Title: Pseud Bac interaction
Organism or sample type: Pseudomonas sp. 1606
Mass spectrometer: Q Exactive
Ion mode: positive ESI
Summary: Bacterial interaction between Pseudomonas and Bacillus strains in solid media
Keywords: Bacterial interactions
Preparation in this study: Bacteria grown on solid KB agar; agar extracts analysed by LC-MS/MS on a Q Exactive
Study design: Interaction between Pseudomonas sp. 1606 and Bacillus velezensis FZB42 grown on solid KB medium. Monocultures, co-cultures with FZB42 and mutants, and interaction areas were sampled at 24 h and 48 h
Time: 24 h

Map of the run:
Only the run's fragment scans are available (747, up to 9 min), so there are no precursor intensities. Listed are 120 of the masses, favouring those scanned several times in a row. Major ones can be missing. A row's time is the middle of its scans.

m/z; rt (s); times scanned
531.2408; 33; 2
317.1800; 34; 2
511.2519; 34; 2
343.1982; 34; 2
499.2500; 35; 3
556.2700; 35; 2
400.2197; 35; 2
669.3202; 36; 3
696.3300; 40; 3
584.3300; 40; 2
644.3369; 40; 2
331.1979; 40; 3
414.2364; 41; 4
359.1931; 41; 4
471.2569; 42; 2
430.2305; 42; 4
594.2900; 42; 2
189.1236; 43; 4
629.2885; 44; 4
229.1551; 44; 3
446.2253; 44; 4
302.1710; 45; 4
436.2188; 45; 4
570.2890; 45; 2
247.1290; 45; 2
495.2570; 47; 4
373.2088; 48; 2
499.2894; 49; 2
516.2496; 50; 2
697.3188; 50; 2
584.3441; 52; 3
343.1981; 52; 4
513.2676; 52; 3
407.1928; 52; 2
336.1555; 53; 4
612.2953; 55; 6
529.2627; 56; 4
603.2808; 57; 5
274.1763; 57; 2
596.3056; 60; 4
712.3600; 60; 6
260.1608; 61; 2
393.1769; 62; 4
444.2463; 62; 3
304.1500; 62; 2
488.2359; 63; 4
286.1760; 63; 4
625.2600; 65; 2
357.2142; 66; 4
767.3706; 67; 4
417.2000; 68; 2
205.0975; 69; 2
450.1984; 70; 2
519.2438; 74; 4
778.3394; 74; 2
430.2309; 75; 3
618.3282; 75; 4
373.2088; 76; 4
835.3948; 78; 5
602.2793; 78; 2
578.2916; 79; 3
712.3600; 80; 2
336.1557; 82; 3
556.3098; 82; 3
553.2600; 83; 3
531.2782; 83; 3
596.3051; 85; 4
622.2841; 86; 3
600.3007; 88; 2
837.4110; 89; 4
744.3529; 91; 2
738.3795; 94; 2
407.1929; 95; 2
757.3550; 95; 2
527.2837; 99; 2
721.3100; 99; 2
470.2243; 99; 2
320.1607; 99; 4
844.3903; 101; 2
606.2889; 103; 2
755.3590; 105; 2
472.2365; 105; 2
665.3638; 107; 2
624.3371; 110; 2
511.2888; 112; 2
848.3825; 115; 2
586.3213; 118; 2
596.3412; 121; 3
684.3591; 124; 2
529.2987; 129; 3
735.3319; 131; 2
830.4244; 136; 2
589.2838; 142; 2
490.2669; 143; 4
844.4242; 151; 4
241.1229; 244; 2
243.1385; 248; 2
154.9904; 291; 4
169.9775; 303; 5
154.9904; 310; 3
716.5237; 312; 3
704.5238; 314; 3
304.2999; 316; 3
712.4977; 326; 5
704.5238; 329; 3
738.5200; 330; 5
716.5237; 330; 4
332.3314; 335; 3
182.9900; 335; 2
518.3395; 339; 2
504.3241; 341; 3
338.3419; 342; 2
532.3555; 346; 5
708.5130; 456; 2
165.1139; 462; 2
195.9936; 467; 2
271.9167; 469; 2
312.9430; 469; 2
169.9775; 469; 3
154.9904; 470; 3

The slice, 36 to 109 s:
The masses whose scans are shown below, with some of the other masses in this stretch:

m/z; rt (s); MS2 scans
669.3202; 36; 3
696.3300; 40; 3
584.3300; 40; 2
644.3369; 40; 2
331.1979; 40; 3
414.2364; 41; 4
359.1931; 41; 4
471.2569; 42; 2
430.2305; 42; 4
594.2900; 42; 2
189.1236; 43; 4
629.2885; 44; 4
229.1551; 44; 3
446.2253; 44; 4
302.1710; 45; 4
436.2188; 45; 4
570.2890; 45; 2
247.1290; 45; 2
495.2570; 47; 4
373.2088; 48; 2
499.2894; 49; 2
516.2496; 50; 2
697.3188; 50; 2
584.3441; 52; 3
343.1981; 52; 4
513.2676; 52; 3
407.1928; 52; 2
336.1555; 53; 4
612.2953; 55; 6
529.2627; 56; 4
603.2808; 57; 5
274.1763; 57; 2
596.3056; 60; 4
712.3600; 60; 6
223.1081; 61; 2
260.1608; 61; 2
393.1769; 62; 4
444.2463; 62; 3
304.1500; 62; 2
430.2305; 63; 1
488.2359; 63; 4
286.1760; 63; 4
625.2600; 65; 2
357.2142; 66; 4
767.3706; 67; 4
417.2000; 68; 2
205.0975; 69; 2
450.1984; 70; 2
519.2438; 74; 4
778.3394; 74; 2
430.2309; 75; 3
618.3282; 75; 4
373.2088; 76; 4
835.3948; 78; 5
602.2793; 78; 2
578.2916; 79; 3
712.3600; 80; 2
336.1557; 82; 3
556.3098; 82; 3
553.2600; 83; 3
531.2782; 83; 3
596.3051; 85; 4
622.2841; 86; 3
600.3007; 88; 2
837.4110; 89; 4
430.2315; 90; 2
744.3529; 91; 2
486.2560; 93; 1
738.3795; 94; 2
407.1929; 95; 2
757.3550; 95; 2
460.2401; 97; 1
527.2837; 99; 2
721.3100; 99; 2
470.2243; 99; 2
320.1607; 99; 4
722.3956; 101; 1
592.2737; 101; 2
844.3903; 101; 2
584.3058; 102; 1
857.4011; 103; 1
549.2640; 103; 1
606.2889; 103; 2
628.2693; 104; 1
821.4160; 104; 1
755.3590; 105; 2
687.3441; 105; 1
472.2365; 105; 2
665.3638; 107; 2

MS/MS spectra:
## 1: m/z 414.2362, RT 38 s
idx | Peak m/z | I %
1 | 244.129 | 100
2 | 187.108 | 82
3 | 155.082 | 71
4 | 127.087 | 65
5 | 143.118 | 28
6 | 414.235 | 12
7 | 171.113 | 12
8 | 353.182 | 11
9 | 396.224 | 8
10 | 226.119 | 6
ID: [M+H]+ of C18H31N5O6; probably CC(N)C(=O)NC(C(=O)NCC(=O)N1CCCC1C(=O)NC(C)C(=O)O)C(C)C or a near isomer. (p = 0.73). Likely class: Polypeptides.
Peak formulas, by exact mass:
- 414.235 C18H32N5O6+ precursor
- 396.224 C18H30N5O5+
- 353.182 C16H25N4O5+
- 244.129 C10H18N3O4+
- 226.119 C10H16N3O3+
- 187.108 C8H15N2O3+
- 171.113 C8H15N2O2+
- 143.118 C7H15N2O+
- 127.087 C6H11N2O+

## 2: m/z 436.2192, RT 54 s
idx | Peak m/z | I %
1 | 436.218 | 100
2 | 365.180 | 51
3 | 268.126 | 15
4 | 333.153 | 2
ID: This mass peaks at the same time as that of scan 1, and the two masses fit one molecule, C18H31N5O6, as [M+H]+ there and [M+Na]+ here. That would make the ion C18H31N5NaO6+.
Candidates for C18H31N5O6 [M+Na]+, with the chance of each:
- CC(N)C(=O)NC(C(=O)NCC(=O)N1CCCC1C(=O)NC(C)C(=O)O)C(C)C: 43%
- not listed: 57%
Peak formulas, by exact mass:
- 436.218 C18H31N5NaO6+ precursor
- 365.180 C15H26N4NaO5+
- 333.153 C14H22N4NaO4+
- 268.126 C10H19N3NaO4+

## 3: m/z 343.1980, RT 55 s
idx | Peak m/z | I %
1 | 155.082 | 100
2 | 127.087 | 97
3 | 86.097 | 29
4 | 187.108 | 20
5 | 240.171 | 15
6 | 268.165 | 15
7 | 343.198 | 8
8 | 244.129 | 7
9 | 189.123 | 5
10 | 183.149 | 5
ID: Likely formula C15H26N4O5 ([M+H]+, ion C15H27N4O5+). (p = 1.00). Likely class: Polypeptides.
Candidates for C15H26N4O5 [M+H]+, with the chance of each:
- CC(C)CC(NC(=O)C1CCCN1C(=O)CN)C(=O)NCC(=O)O (in silico): 11%
- not listed: 89%
Peak formulas, by exact mass:
- 343.198 C15H27N4O5+ precursor
- 268.165 C13H22N3O3+
- 244.129 C10H18N3O4+
- 240.171 C12H22N3O2+
- 189.123 C8H17N2O3+
- 187.108 C8H15N2O3+
- 183.149 C10H19N2O+
- 127.087 C6H11N2O+
- 86.097 C5H12N+

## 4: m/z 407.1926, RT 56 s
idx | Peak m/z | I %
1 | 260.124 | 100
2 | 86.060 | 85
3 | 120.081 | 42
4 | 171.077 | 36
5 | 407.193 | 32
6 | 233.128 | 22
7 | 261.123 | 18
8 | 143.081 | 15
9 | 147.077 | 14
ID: Likely formula C19H26N4O6 ([M+H]+, ion C19H27N4O6+). (p = 1.00). Likely class: Carboxylic acids and derivatives.
Candidates for C19H26N4O6 [M+H]+, with the chance of each:
- CC(NC(=O)CNC(=O)C1CC(O)CN1C(=O)C(N)Cc1ccccc1)C(=O)O (in silico): 20%
- not listed: 80%
Peak formulas, by exact mass:
- 407.193 C19H27N4O6+ precursor
- 261.123 C14H17N2O3+
- 260.124 C10H18N3O5+
- 233.128 C13H17N2O2+
- 171.077 C7H11N2O3+
- 147.077 C5H11N2O3+
- 143.081 C6H11N2O2+
- 120.081 C8H10N+
- 86.060 C4H8NO+

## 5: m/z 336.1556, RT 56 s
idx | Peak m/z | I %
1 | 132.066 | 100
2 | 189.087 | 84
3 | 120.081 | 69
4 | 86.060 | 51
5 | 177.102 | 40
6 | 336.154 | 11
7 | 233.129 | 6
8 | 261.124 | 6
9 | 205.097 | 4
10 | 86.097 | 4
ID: Likely formula C16H21N3O5 ([M+H]+, ion C16H22N3O5+). (p = 1.00). Likely class: Carboxylic acids and derivatives.
Candidates for C16H21N3O5 [M+H]+, with the chance of each:
- NC(Cc1ccccc1)C(=O)NCC(=O)N1CC(O)CC1C(=O)O (in silico): 21%
- not listed: 79%
Peak formulas, by exact mass:
- 336.154 C16H22N3O5+ precursor
- 261.124 C14H17N2O3+
- 233.129 C13H17N2O2+
- 205.097 C11H13N2O2+
- 189.087 C7H13N2O4+
- 177.102 C10H13N2O+
- 132.066 C5H10NO3+
- 120.081 C8H10N+
- 86.097 C5H12N+
- 86.060 C4H8NO+

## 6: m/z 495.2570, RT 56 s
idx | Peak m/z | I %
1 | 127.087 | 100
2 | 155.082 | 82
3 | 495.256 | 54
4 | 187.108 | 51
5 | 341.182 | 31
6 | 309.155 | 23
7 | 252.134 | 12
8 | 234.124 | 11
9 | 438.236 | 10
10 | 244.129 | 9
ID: Likely formula C22H34N6O7 ([M+H]+, ion C22H35N6O7+). (p = 1.00). Likely class: Polypeptides.
Candidates for C22H34N6O7 [M+H]+, with the chance of each:
- CC(NC(=O)C1CCCN1C(=O)CNC(=O)C1CCCN1C(=O)C1CCCN1C(=O)CN)C(=O)O (in silico): 20%
- not listed: 80%
Peak formulas, by exact mass:
- 495.256 C22H35N6O7+ precursor
- 438.236 C20H32N5O6+
- 341.182 C15H25N4O5+
- 309.155 C14H21N4O4+
- 252.134 C12H18N3O3+
- 244.129 C10H18N3O4+
- 234.124 C12H16N3O2+
- 187.108 C8H15N2O3+
- 127.087 C6H11N2O+

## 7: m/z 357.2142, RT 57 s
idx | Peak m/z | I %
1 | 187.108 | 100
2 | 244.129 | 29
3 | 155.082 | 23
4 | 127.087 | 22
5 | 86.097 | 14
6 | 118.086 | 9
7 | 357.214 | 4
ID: Likely formula C16H28N4O5 ([M+H]+, ion C16H29N4O5+). (p = 0.98). Likely class: Polypeptides.
Candidates for C16H28N4O5 [M+H]+, with the chance of each:
- CC(C)CC(N)C(=O)NCC(=O)N1CCCC1C(=O)NC(C)C(=O)O (in silico): 9%
- CCC(C)C(N)C(=O)NCC(=O)N1CCCC1C(=O)NC(C)C(=O)O (in silico): 8%
- not listed: 83%
Peak formulas, by exact mass:
- 357.214 C16H29N4O5+ precursor
- 244.129 C10H18N3O4+
- 187.108 C8H15N2O3+
- 127.087 C6H11N2O+
- 118.086 C5H12NO2+
- 86.097 C5H12N+

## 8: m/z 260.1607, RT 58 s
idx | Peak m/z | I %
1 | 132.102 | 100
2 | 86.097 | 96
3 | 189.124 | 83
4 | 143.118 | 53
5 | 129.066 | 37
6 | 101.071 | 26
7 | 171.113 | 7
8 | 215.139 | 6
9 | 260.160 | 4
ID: Likely formula C11H21N3O4 ([M+H]+, ion C11H22N3O4+). (p = 1.00). Likely class: Polypeptides.
Candidates for C11H21N3O4 [M+H]+, with the chance of each:
- Ala-Gly-Leu, CC(C)CC(NC(=O)CNC(=O)C(C)N)C(=O)O: 45%
- Ala-Gly-Ile, CCC(C)C(NC(=O)CNC(=O)C(C)N)C(=O)O: 7%
- not listed: 48%
Peak formulas, by exact mass:
- 260.160 C11H22N3O4+ precursor
- 215.139 C10H19N2O3+
- 189.124 C8H17N2O3+
- 171.113 C8H15N2O2+
- 143.118 C7H15N2O+
- 132.102 C6H14NO2+
- 129.066 C5H9N2O2+
- 101.071 C4H9N2O+
- 86.097 C5H12N+

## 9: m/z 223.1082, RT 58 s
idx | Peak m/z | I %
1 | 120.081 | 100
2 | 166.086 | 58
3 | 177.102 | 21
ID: C11H14N2O3, seen as [M+H]+. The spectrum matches Glycyl-L-phenylalanine, C(=O)(CN)NC(Cc1ccccc1)C(=O)O (MSI level 2). Isomers are not excluded. (Organic acids and derivatives / Carboxylic acids and derivatives).
Peak formulas, by exact mass:
- 177.102 C10H13N2O+
- 166.086 C9H12NO2+
- 120.081 C8H10N+ phenylalanine immonium

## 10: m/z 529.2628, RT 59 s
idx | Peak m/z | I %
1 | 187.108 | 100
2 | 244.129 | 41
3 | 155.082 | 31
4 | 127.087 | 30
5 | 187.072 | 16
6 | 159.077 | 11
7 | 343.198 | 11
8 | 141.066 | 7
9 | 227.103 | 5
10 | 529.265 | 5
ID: Likely formula C22H36N6O9 ([M+H]+, ion C22H37N6O9+). (p = 0.96). Likely class: Polypeptides.
Candidates for C22H36N6O9 [M+H]+, with the chance of each:
- CC(NC(=O)C1CCCN1C(=O)CNC(=O)C(NC(=O)C(CCC(=O)O)NC(=O)CN)C(C)C)C(=O)O (in silico): 14%
- not listed: 86%
Peak formulas, by exact mass:
- 529.265 C22H37N6O9+ precursor
- 343.198 C15H27N4O5+
- 244.129 C10H18N3O4+
- 227.103 C10H15N2O4+
- 187.108 C8H15N2O3+
- 159.077 C6H11N2O3+
- 141.066 C6H9N2O2+
- 127.087 C6H11N2O+

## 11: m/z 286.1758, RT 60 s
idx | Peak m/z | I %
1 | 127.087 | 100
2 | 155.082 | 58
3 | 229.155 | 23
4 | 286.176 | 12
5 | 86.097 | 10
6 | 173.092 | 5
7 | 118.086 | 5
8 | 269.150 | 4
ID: Likely formula C13H23N3O4 ([M+H]+, ion C13H24N3O4+). (p = 0.99). Likely class: Polypeptides.
Candidates for C13H23N3O4 [M+H]+, with the chance of each:
- Gly-Pro-Leu, CC(C)CC(NC(=O)C1CCCN1C(=O)CN)C(=O)O: 23%
- Gly-Pro-Ile, CCC(C)C(NC(=O)C1CCCN1C(=O)CN)C(=O)O: 19%
- not listed: 58%
Peak formulas, by exact mass:
- 286.176 C13H24N3O4+ precursor
- 269.150 C13H21N2O4+
- 229.155 C11H21N2O3+
- 173.092 C7H13N2O3+
- 127.087 C6H11N2O+
- 118.086 C5H12NO2+
- 86.097 C5H12N+

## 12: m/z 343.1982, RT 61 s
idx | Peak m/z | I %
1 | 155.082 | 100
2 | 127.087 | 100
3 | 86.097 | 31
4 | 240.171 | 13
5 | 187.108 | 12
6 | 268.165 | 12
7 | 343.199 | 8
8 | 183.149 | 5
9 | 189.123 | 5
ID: Likely formula C15H26N4O5 ([M+H]+, ion C15H27N4O5+). (p = 1.00). Likely class: Polypeptides.
Candidates for C15H26N4O5 [M+H]+, with the chance of each:
- CC(C)CC(NC(=O)C1CCCN1C(=O)CN)C(=O)NCC(=O)O (in silico): 11%
- not listed: 89%
Peak formulas, by exact mass:
- 343.199 C15H27N4O5+ precursor
- 268.165 C13H22N3O3+
- 240.171 C12H22N3O2+
- 189.123 C8H17N2O3+
- 187.108 C8H15N2O3+
- 183.149 C10H19N2O+
- 127.087 C6H11N2O+
- 86.097 C5H12N+

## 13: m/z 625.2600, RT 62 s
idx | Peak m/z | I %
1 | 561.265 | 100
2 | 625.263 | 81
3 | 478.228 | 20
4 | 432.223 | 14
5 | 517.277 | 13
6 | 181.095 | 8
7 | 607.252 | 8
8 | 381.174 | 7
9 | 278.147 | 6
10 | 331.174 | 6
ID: C29H32F3N10O3+ fits the precursor's mass; [M+H]+ of C29H31F3N10O3. Structure not assigned.
Peak formulas, by exact mass:
- 625.263 C29H32F3N10O3+ precursor
- 607.252 C29H30F3N10O2+
- 381.174 C18H23F2N4O3+

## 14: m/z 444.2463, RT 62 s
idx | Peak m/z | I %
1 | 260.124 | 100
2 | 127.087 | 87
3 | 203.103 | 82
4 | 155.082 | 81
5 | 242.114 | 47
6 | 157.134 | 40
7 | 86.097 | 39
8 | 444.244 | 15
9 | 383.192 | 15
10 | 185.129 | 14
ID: Likely formula C19H33N5O7 ([M+H]+, ion C19H34N5O7+). (p = 0.99). Likely class: Polypeptides.
Peak formulas, by exact mass:
- 444.244 C19H34N5O7+ precursor
- 383.192 C17H27N4O6+
- 260.124 C10H18N3O5+
- 242.114 C10H16N3O4+
- 203.103 C8H15N2O4+
- 185.129 C9H17N2O2+
- 157.134 C8H17N2O+
- 127.087 C6H11N2O+
- 86.097 C5H12N+

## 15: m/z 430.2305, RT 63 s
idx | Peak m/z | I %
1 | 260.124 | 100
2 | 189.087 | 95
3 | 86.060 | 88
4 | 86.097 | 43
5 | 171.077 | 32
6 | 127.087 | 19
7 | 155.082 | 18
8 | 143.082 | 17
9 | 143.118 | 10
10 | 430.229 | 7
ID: Likely formula C18H31N5O7 ([M+H]+, ion C18H32N5O7+). (p = 0.96). Likely class: Carboxylic acids and derivatives.
Candidates for C18H31N5O7 [M+H]+, with the chance of each:
- CC(C)CC(NC(=O)CN)C(=O)N1CC(O)CC1C(=O)NCC(=O)NC(C)C(=O)O (in silico): 8%
- CCC(C)C(NC(=O)CN)C(=O)N1CC(O)CC1C(=O)NCC(=O)NC(C)C(=O)O (in silico): 3%
- not listed: 89%
Peak formulas, by exact mass:
- 430.229 C18H32N5O7+ precursor
- 260.124 C10H18N3O5+
- 189.087 C7H13N2O4+
- 171.077 C7H11N2O3+
- 143.118 C7H15N2O+
- 143.082 C6H11N2O2+
- 127.087 C6H11N2O+
- 86.097 C5H12N+
- 86.060 C4H8NO+

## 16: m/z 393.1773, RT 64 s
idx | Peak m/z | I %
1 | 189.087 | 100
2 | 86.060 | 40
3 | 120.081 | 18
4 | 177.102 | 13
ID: Likely formula C18H24N4O6 ([M+H]+, ion C18H25N4O6+). (p = 1.00). Likely class: Carboxylic acids and derivatives.
Candidates for C18H24N4O6 [M+H]+, with the chance of each:
- NC(Cc1ccccc1)C(=O)NCC(=O)N1CC(O)CC1C(=O)NCC(=O)O (in silico): 19%
- NCC(=O)NC(Cc1ccccc1)C(=O)N1CC(O)CC1C(=O)NCC(=O)O (in silico): 3%
- not listed: 78%
Peak formulas, by exact mass:
- 189.087 C7H13N2O4+
- 177.102 C10H13N2O+
- 120.081 C8H10N+
- 86.060 C4H8NO+

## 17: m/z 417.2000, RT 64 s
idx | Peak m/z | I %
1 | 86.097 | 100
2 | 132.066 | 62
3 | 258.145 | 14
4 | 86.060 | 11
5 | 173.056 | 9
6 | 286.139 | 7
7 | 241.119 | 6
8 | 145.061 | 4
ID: Likely formula C17H28N4O8 ([M+H]+, ion C17H29N4O8+). (p = 1.00). Likely class: Carboxylic acids and derivatives.
Candidates for C17H28N4O8 [M+H]+, with the chance of each:
- CCC(C)C(NC(=O)C(CC(=O)O)NC(=O)CN)C(=O)N1CC(O)CC1C(=O)O (in silico): 15%
- CC(C)CC(NC(=O)C(CC(=O)O)NC(=O)CN)C(=O)N1CC(O)CC1C(=O)O (in silico): 4%
- not listed: 81%
Peak formulas, by exact mass:
- 286.139 C12H20N3O5+
- 258.145 C11H20N3O4+
- 241.119 C11H17N2O4+
- 173.056 C6H9N2O4+
- 145.061 C5H9N2O3+
- 132.066 C5H10NO3+
- 86.097 C5H12N+
- 86.060 C4H8NO+

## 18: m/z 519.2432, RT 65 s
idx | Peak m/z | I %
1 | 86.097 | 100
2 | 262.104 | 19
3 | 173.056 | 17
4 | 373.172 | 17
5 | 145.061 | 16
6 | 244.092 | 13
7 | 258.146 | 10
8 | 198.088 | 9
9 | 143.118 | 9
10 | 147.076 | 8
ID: Likely formula C20H34N6O10 ([M+H]+, ion C20H35N6O10+). (p = 0.97). Likely class: Polypeptides.
Peak formulas, by exact mass:
- 373.172 C15H25N4O7+
- 262.104 C9H16N3O6+
- 258.146 C11H20N3O4+
- 244.092 C9H14N3O5+
- 198.088 C8H12N3O3+
- 173.056 C6H9N2O4+
- 147.076 C5H11N2O3+
- 145.061 C5H9N2O3+
- 143.118 C7H15N2O+
- 86.097 C5H12N+

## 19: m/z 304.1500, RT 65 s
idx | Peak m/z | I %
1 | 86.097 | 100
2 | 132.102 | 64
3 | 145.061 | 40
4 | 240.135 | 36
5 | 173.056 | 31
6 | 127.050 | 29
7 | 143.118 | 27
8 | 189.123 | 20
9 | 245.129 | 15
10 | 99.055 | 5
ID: Likely formula C12H21N3O6 ([M+H]+, ion C12H22N3O6+). (p = 1.00). Likely class: Polypeptides.
Candidates for C12H21N3O6 [M+H]+, with the chance of each:
- Asp-Gly-Leu, CC(C)CC(NC(=O)CNC(=O)C(N)CC(=O)O)C(=O)O: 17%
- Asp-Gly-Ile, CCC(C)C(NC(=O)CNC(=O)C(N)CC(=O)O)C(=O)O: 9%
- not listed: 74%
Peak formulas, by exact mass:
- 240.135 C11H18N3O3+
- 189.123 C8H17N2O3+
- 173.056 C6H9N2O4+
- 145.061 C5H9N2O3+
- 143.118 C7H15N2O+
- 132.102 C6H14NO2+
- 127.050 C5H7N2O2+
- 99.055 C4H7N2O+
- 86.097 C5H12N+

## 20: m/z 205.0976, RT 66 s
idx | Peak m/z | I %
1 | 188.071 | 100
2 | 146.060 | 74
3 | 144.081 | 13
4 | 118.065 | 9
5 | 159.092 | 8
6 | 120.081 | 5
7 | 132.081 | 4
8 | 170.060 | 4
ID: Tryptophan, C11H12N2O2, [M+H]+, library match (level 2). SMILES c1(CC(N)C(=O)O)c[nH]c2ccccc12 Ambiguous: O=C(O)CNCc1c[nH]c2ccccc12 fits too. (Indoles and derivatives).
Peak formulas, by exact mass:
- 188.071 C11H10NO2+
- 170.060 C11H8NO+
- 159.092 C10H11N2+
- 146.060 C9H8NO+
- 144.081 C10H10N+
- 132.081 C9H10N+
- 118.065 C8H8N+

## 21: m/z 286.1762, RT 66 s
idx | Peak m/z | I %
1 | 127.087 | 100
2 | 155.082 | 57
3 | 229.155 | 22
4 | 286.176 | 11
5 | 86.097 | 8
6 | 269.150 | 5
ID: Likely formula C13H23N3O4 ([M+H]+, ion C13H24N3O4+). (p = 0.99). Likely class: Polypeptides.
Candidates for C13H23N3O4 [M+H]+, with the chance of each:
- Gly-Pro-Leu, CC(C)CC(NC(=O)C1CCCN1C(=O)CN)C(=O)O: 23%
- Gly-Pro-Ile, CCC(C)C(NC(=O)C1CCCN1C(=O)CN)C(=O)O: 19%
- not listed: 58%
Peak formulas, by exact mass:
- 286.176 C13H24N3O4+ precursor
- 269.150 C13H21N2O4+
- 229.155 C11H21N2O3+
- 127.087 C6H11N2O+
- 86.097 C5H12N+

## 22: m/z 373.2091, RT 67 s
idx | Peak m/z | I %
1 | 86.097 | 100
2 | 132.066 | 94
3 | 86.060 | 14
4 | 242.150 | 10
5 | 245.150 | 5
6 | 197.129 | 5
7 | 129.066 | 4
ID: Likely formula C16H28N4O6 ([M+H]+, ion C16H29N4O6+). (p = 1.00). Likely class: Polypeptides.
Candidates for C16H28N4O6 [M+H]+, with the chance of each:
- CC(C)CC(NC(=O)CNC(=O)C(C)N)C(=O)N1CC(O)CC1C(=O)O (in silico): 18%
- not listed: 82%
Peak formulas, by exact mass:
- 245.150 C11H21N2O4+
- 242.150 C11H20N3O3+
- 197.129 C10H17N2O2+
- 132.066 C5H10NO3+
- 129.066 C5H9N2O2+
- 86.097 C5H12N+
- 86.060 C4H8NO+

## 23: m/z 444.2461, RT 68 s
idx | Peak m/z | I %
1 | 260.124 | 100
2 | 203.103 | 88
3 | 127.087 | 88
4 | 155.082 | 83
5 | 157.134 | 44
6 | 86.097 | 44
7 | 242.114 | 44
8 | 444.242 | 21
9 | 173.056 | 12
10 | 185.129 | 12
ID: Likely formula C19H33N5O7 ([M+H]+, ion C19H34N5O7+). (p = 0.99). Likely class: Polypeptides.
Peak formulas, by exact mass:
- 444.242 C19H34N5O7+ precursor
- 260.124 C10H18N3O5+
- 242.114 C10H16N3O4+
- 203.103 C8H15N2O4+
- 185.129 C9H17N2O2+
- 173.056 C6H9N2O4+
- 157.134 C8H17N2O+
- 127.087 C6H11N2O+
- 86.097 C5H12N+

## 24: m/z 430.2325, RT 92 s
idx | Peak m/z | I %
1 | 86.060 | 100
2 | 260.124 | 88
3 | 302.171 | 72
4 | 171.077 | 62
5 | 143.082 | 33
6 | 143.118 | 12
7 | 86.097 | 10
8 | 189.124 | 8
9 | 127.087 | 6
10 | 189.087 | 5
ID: Fragments with one fitting formula: 171.077 C7H11N2O3+, 143.118 C7H15N2O+, 143.082 C6H11N2O2+, 127.087 C6H11N2O+, 86.097 C5H12N+, 86.060 C4H8NO+.

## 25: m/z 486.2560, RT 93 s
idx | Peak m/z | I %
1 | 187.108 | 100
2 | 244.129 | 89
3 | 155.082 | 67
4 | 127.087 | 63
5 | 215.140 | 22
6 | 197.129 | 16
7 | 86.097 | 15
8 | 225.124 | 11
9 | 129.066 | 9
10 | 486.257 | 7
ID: Likely formula C21H35N5O8 ([M+H]+, ion C21H36N5O8+). (p = 0.90).
Peak formulas, by exact mass:
- 486.257 C21H36N5O8+ precursor
- 244.129 C10H18N3O4+
- 225.124 C11H17N2O3+
- 215.140 C10H19N2O3+
- 197.129 C10H17N2O2+
- 187.108 C8H15N2O3+
- 129.066 C5H9N2O2+
- 127.087 C6H11N2O+
- 86.097 C5H12N+

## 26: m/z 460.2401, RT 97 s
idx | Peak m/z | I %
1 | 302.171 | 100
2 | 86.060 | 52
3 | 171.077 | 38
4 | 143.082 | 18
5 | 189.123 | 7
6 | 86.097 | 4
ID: Likely formula C19H33N5O8 ([M+H]+, ion C19H34N5O8+). (p = 0.99). Likely class: Carboxylic acids and derivatives.
Peak formulas, by exact mass:
- 302.171 C13H24N3O5+
- 189.123 C8H17N2O3+
- 171.077 C7H11N2O3+
- 143.082 C6H11N2O2+
- 86.097 C5H12N+
- 86.060 C4H8NO+

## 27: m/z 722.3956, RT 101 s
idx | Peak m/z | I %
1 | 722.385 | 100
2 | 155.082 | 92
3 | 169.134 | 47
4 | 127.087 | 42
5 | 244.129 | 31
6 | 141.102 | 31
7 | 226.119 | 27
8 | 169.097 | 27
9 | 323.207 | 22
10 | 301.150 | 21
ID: Fragments with one fitting formula: 169.134 C9H17N2O+, 169.097 C8H13N2O2+, 141.102 C7H13N2O+, 127.087 C6H11N2O+.

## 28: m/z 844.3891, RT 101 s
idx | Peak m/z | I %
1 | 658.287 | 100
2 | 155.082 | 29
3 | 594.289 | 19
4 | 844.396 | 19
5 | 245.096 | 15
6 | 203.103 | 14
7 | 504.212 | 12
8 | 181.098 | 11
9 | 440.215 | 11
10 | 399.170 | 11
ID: Unknown.

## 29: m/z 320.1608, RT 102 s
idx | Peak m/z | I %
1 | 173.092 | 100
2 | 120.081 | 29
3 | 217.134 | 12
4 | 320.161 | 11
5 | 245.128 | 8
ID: [M+H]+ of C16H21N3O4; probably Phe-Pro-Gly, NC(Cc1ccccc1)C(=O)N1CCCC1C(=O)NCC(=O)O or a near isomer. (p = 0.81). Likely class: Carboxylic acids and derivatives.
Peak formulas, by exact mass:
- 320.161 C16H22N3O4+ precursor
- 245.128 C14H17N2O2+
- 217.134 C13H17N2O+
- 173.092 C7H13N2O3+
- 120.081 C8H10N+

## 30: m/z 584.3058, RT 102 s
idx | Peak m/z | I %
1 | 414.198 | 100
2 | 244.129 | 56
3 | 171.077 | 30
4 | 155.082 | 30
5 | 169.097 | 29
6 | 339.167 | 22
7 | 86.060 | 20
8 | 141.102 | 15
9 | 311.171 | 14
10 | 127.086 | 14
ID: Best ion formula, uncertain: C25H42N7O9+. (p = 0.64).
Peak formulas, by exact mass:
- 414.198 C17H28N5O7+
- 339.167 C15H23N4O5+
- 244.129 C10H18N3O4+
- 171.077 C7H11N2O3+
- 169.097 C8H13N2O2+
- 141.102 C7H13N2O+
- 127.086 C6H11N2O+
- 86.060 C4H8NO+

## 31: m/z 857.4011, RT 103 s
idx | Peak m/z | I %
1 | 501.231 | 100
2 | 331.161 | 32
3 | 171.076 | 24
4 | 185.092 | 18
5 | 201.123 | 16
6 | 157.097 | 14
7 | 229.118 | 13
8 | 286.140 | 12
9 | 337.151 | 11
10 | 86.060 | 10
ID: Likely formula C35H56N10O15 ([M+H]+, ion C35H57N10O15+). (p = 0.77).
Peak formulas, by exact mass:
- 337.151 C15H21N4O5+
- 331.161 C13H23N4O6+
- 286.140 C12H20N3O5+
- 229.118 C10H17N2O4+
- 201.123 C9H17N2O3+
- 185.092 C8H13N2O3+
- 171.076 C7H11N2O3+
- 157.097 C7H13N2O2+
- 86.060 C4H8NO+

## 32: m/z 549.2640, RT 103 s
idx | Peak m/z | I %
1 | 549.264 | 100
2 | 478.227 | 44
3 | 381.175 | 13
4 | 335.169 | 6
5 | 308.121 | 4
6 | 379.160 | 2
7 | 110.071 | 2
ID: Likely formula C23H38N6O8 ([M+Na]+, ion C23H38N6NaO8+). This ion alone may not settle the call. (p = 0.90).
Peak formulas, by exact mass:
- 549.264 C23H38N6NaO8+ precursor
- 478.227 C20H33N5NaO7+
- 381.175 C15H26N4NaO6+
- 110.071 C5H8N3+

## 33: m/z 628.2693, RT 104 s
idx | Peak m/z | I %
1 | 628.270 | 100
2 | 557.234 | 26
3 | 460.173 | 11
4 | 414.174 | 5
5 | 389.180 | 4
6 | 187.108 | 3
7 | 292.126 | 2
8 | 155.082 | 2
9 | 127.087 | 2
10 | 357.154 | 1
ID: Best ion formula, uncertain: C27H39N7NaO9+. (p = 0.61).
Candidates for C27H39N7O9 [M+Na]+, with the chance of each:
- CC(NC(=O)C1CCCN1C(=O)CNC(=O)C1CCCN1C(=O)C1CCCN1C(=O)CNC(=O)C1CCC(=O)N1)C(=O)O (in silico): 16%
- not listed: 84%
Peak formulas, by exact mass:
- 628.270 C27H39N7NaO9+ precursor
- 557.234 C24H34N6NaO8+
- 292.126 C12H19N3NaO4+
- 187.108 C8H15N2O3+
- 127.087 C6H11N2O+

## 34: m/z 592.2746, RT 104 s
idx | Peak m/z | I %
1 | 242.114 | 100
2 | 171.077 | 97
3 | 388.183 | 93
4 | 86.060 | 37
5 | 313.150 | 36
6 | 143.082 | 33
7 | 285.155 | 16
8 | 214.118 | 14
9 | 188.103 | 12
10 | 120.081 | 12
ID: Likely formula C26H37N7O9 ([M+H]+, ion C26H38N7O9+). (p = 0.82).
Candidates for C26H37N7O9 [M+H]+, with the chance of each:
- CC(NC(=O)CNC(=O)C1CC(O)CN1C(=O)C(Cc1ccccc1)NC(=O)CN)C(=O)NC(C)C(=O)NCC(=O)O (in silico): 15%
- not listed: 85%
Peak formulas, by exact mass:
- 388.183 C15H26N5O7+
- 242.114 C10H16N3O4+
- 214.118 C9H16N3O3+
- 188.103 C7H14N3O3+
- 171.077 C7H11N2O3+
- 143.082 C6H11N2O2+
- 120.081 C8H10N+
- 86.060 C4H8NO+

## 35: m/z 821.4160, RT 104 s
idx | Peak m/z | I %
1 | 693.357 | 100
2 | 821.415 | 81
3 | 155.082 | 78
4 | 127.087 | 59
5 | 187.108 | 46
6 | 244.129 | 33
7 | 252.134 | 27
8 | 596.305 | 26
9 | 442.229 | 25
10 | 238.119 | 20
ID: Likely formula C36H56N10O12 ([M+H]+, ion C36H57N10O12+). (p = 0.77).
Candidates for C36H56N10O12 [M+H]+, with the chance of each:
- CC(N)C(=O)NCC(=O)N1CCCC1C(=O)N1CCCC1C(=O)NCC(=O)N1CCCC1C(=O)NC(C(=O)NCC(=O)N1CCCC1C(=O)NC(C)C(=O)O)C(C)O (in silico): 11%
- not listed: 89%
Peak formulas, by exact mass:
- 821.415 C36H57N10O12+ precursor
- 693.357 C31H49N8O10+
- 252.134 C12H18N3O3+
- 244.129 C10H18N3O4+
- 238.119 C11H16N3O3+
- 187.108 C8H15N2O3+
- 127.087 C6H11N2O+

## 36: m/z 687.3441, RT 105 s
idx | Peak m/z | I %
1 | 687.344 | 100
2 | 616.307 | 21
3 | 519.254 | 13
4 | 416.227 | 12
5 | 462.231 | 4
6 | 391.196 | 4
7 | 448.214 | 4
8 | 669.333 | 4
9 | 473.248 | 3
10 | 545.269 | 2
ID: Likely formula C30H48N8O9 ([M+Na]+, ion C30H48N8NaO9+). (p = 0.80). Likely class: Polypeptides.
Peak formulas, by exact mass:
- 687.344 C30H48N8NaO9+ precursor
- 669.333 C30H46N8NaO8+
- 616.307 C27H43N7NaO8+

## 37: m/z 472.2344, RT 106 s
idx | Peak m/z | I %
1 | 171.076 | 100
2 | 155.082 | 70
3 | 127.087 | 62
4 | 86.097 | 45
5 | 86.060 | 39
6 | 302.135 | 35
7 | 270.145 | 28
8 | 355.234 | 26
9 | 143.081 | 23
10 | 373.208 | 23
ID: Fragments with one fitting formula: 171.076 C7H11N2O3+, 143.081 C6H11N2O2+, 127.087 C6H11N2O+, 86.097 C5H12N+, 86.060 C4H8NO+. Possible markers: 86.097 (leucine or isoleucine immonium).

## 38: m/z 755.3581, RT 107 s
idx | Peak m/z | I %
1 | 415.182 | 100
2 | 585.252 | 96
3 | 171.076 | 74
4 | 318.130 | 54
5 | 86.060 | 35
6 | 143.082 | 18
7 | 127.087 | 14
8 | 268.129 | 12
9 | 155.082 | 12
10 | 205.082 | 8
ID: Fragments with one fitting formula: 171.076 C7H11N2O3+, 143.082 C6H11N2O2+, 127.087 C6H11N2O+, 86.060 C4H8NO+.

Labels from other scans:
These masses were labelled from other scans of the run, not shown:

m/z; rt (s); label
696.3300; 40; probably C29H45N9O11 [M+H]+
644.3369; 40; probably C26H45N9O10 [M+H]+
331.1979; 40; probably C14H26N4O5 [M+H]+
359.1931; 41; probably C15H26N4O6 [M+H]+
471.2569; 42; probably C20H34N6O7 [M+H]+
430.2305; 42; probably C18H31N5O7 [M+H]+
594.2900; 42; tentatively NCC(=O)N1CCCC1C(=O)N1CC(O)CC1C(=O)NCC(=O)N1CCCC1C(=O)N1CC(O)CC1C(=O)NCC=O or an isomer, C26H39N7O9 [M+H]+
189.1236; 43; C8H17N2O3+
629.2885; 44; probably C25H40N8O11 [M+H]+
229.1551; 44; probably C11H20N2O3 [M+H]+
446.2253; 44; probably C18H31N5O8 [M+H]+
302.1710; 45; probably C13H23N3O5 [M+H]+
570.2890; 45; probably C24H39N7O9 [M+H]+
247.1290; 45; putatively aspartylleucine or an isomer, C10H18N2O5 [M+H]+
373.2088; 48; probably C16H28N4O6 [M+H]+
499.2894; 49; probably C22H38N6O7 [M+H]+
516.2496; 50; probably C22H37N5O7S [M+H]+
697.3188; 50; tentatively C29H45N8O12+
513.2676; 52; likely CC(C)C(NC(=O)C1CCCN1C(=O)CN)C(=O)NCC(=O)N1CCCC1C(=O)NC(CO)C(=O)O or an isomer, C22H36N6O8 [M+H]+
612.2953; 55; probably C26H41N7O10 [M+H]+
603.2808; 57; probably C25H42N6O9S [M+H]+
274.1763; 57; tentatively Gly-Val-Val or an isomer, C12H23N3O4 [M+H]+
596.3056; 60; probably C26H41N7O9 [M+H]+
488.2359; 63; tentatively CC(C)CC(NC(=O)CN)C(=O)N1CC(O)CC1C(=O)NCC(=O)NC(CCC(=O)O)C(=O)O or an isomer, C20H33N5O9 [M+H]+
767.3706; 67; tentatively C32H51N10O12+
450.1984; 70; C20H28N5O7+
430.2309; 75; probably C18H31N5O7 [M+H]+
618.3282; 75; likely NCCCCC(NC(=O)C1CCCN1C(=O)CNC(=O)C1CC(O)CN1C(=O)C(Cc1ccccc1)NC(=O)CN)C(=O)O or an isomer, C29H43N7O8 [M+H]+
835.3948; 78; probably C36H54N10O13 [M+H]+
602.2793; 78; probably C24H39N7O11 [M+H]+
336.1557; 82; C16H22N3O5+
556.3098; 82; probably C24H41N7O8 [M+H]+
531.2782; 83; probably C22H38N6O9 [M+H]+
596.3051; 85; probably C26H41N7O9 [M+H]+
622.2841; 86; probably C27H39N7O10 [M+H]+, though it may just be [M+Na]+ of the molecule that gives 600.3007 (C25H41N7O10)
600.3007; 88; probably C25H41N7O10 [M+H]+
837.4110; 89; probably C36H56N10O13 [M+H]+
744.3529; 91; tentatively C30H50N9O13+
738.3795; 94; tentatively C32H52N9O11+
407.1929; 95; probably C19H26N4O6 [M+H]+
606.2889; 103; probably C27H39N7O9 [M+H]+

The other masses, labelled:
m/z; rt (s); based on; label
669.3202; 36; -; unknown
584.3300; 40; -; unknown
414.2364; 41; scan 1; likely CC(N)C(=O)NC(C(=O)NCC(=O)N1CCCC1C(=O)NC(C)C(=O)O)C(C)C or an isomer, C18H31N5O6 [M+H]+
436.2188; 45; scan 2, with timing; probably [M+Na]+ of the molecule that gives 414.2364 (C18H31N5O6)
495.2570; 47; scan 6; probably C22H34N6O7 [M+H]+
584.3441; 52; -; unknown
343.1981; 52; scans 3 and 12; probably C15H26N4O5 [M+H]+
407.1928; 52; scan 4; probably C19H26N4O6 [M+H]+
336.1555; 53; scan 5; probably C16H21N3O5 [M+H]+
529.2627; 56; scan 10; probably C22H36N6O9 [M+H]+
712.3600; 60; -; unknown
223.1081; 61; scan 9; putatively Glycyl-L-phenylalanine, C11H14N2O3 [M+H]+
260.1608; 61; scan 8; probably C11H21N3O4 [M+H]+
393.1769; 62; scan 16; probably C18H24N4O6 [M+H]+
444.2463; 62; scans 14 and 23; probably C19H33N5O7 [M+H]+
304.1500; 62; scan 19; probably C12H21N3O6 [M+H]+
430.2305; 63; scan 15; probably C18H31N5O7 [M+H]+
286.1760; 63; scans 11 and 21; probably C13H23N3O4 [M+H]+
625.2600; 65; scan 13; probably C29H31F3N10O3 [M+H]+
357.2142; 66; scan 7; probably C16H28N4O5 [M+H]+
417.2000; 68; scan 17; probably C17H28N4O8 [M+H]+
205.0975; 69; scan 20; putatively Tryptophan or an isomer, C11H12N2O2 [M+H]+
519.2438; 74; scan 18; probably C20H34N6O10 [M+H]+
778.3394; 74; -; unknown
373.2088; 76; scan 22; probably C16H28N4O6 [M+H]+
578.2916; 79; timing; probably [M+Na]+ of the molecule that gives 556.3098 (C24H41N7O8)
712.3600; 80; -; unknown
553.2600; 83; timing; probably [M+Na]+ of the molecule that gives 531.2782 (C22H38N6O9)
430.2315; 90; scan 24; unknown
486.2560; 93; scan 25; probably C21H35N5O8 [M+H]+
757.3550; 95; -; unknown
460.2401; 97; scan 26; probably C19H33N5O8 [M+H]+
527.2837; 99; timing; probably [M+H]+ of the molecule that gives 549.2640 (C23H38N6O8)
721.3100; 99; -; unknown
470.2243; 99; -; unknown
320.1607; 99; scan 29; likely Phe-Pro-Gly or an isomer, C16H21N3O4 [M+H]+
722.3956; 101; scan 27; unknown
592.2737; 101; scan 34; probably C26H37N7O9 [M+H]+
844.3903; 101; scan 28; unknown
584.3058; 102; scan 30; tentatively C25H42N7O9+
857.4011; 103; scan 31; probably C35H56N10O15 [M+H]+
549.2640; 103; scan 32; probably C23H38N6O8 [M+Na]+
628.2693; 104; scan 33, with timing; probably [M+Na]+ of the molecule that gives 606.2889 (C27H39N7O9)
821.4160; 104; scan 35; probably C36H56N10O12 [M+H]+
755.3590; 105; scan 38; unknown
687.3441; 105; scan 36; probably C30H48N8O9 [M+Na]+
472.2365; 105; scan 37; unknown
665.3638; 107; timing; probably [M+H]+ of the molecule that gives 687.3441 (C30H48N8O9)

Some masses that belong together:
- At 41 s, 2 masses probably come from one molecule, likely CC(N)C(=O)NC(C(=O)NCC(=O)N1CCCC1C(=O)NC(C)C(=O)O)C(C)C or an isomer (C18H31N5O6): 414.2364 [M+H]+ and 436.2188 [M+Na]+.
- At 82 s, 2 masses probably come from one molecule, C24H41N7O8: 556.3098 [M+H]+ and 578.2916 [M+Na]+.
- At 83 s, 2 masses probably come from one molecule, C22H38N6O9: 531.2782 [M+H]+ and 553.2600 [M+Na]+.
- At 103 s, 2 masses probably come from one molecule, C23H38N6O8: 549.2640 [M+Na]+ and 527.2837 [M+H]+.
- At 103 s, 2 masses probably come from one molecule, C27H39N7O9: 606.2889 [M+H]+ and 628.2693 [M+Na]+.
- At 105 s, 2 masses probably come from one molecule, C30H48N8O9: 687.3441 [M+Na]+ and 665.3638 [M+H]+.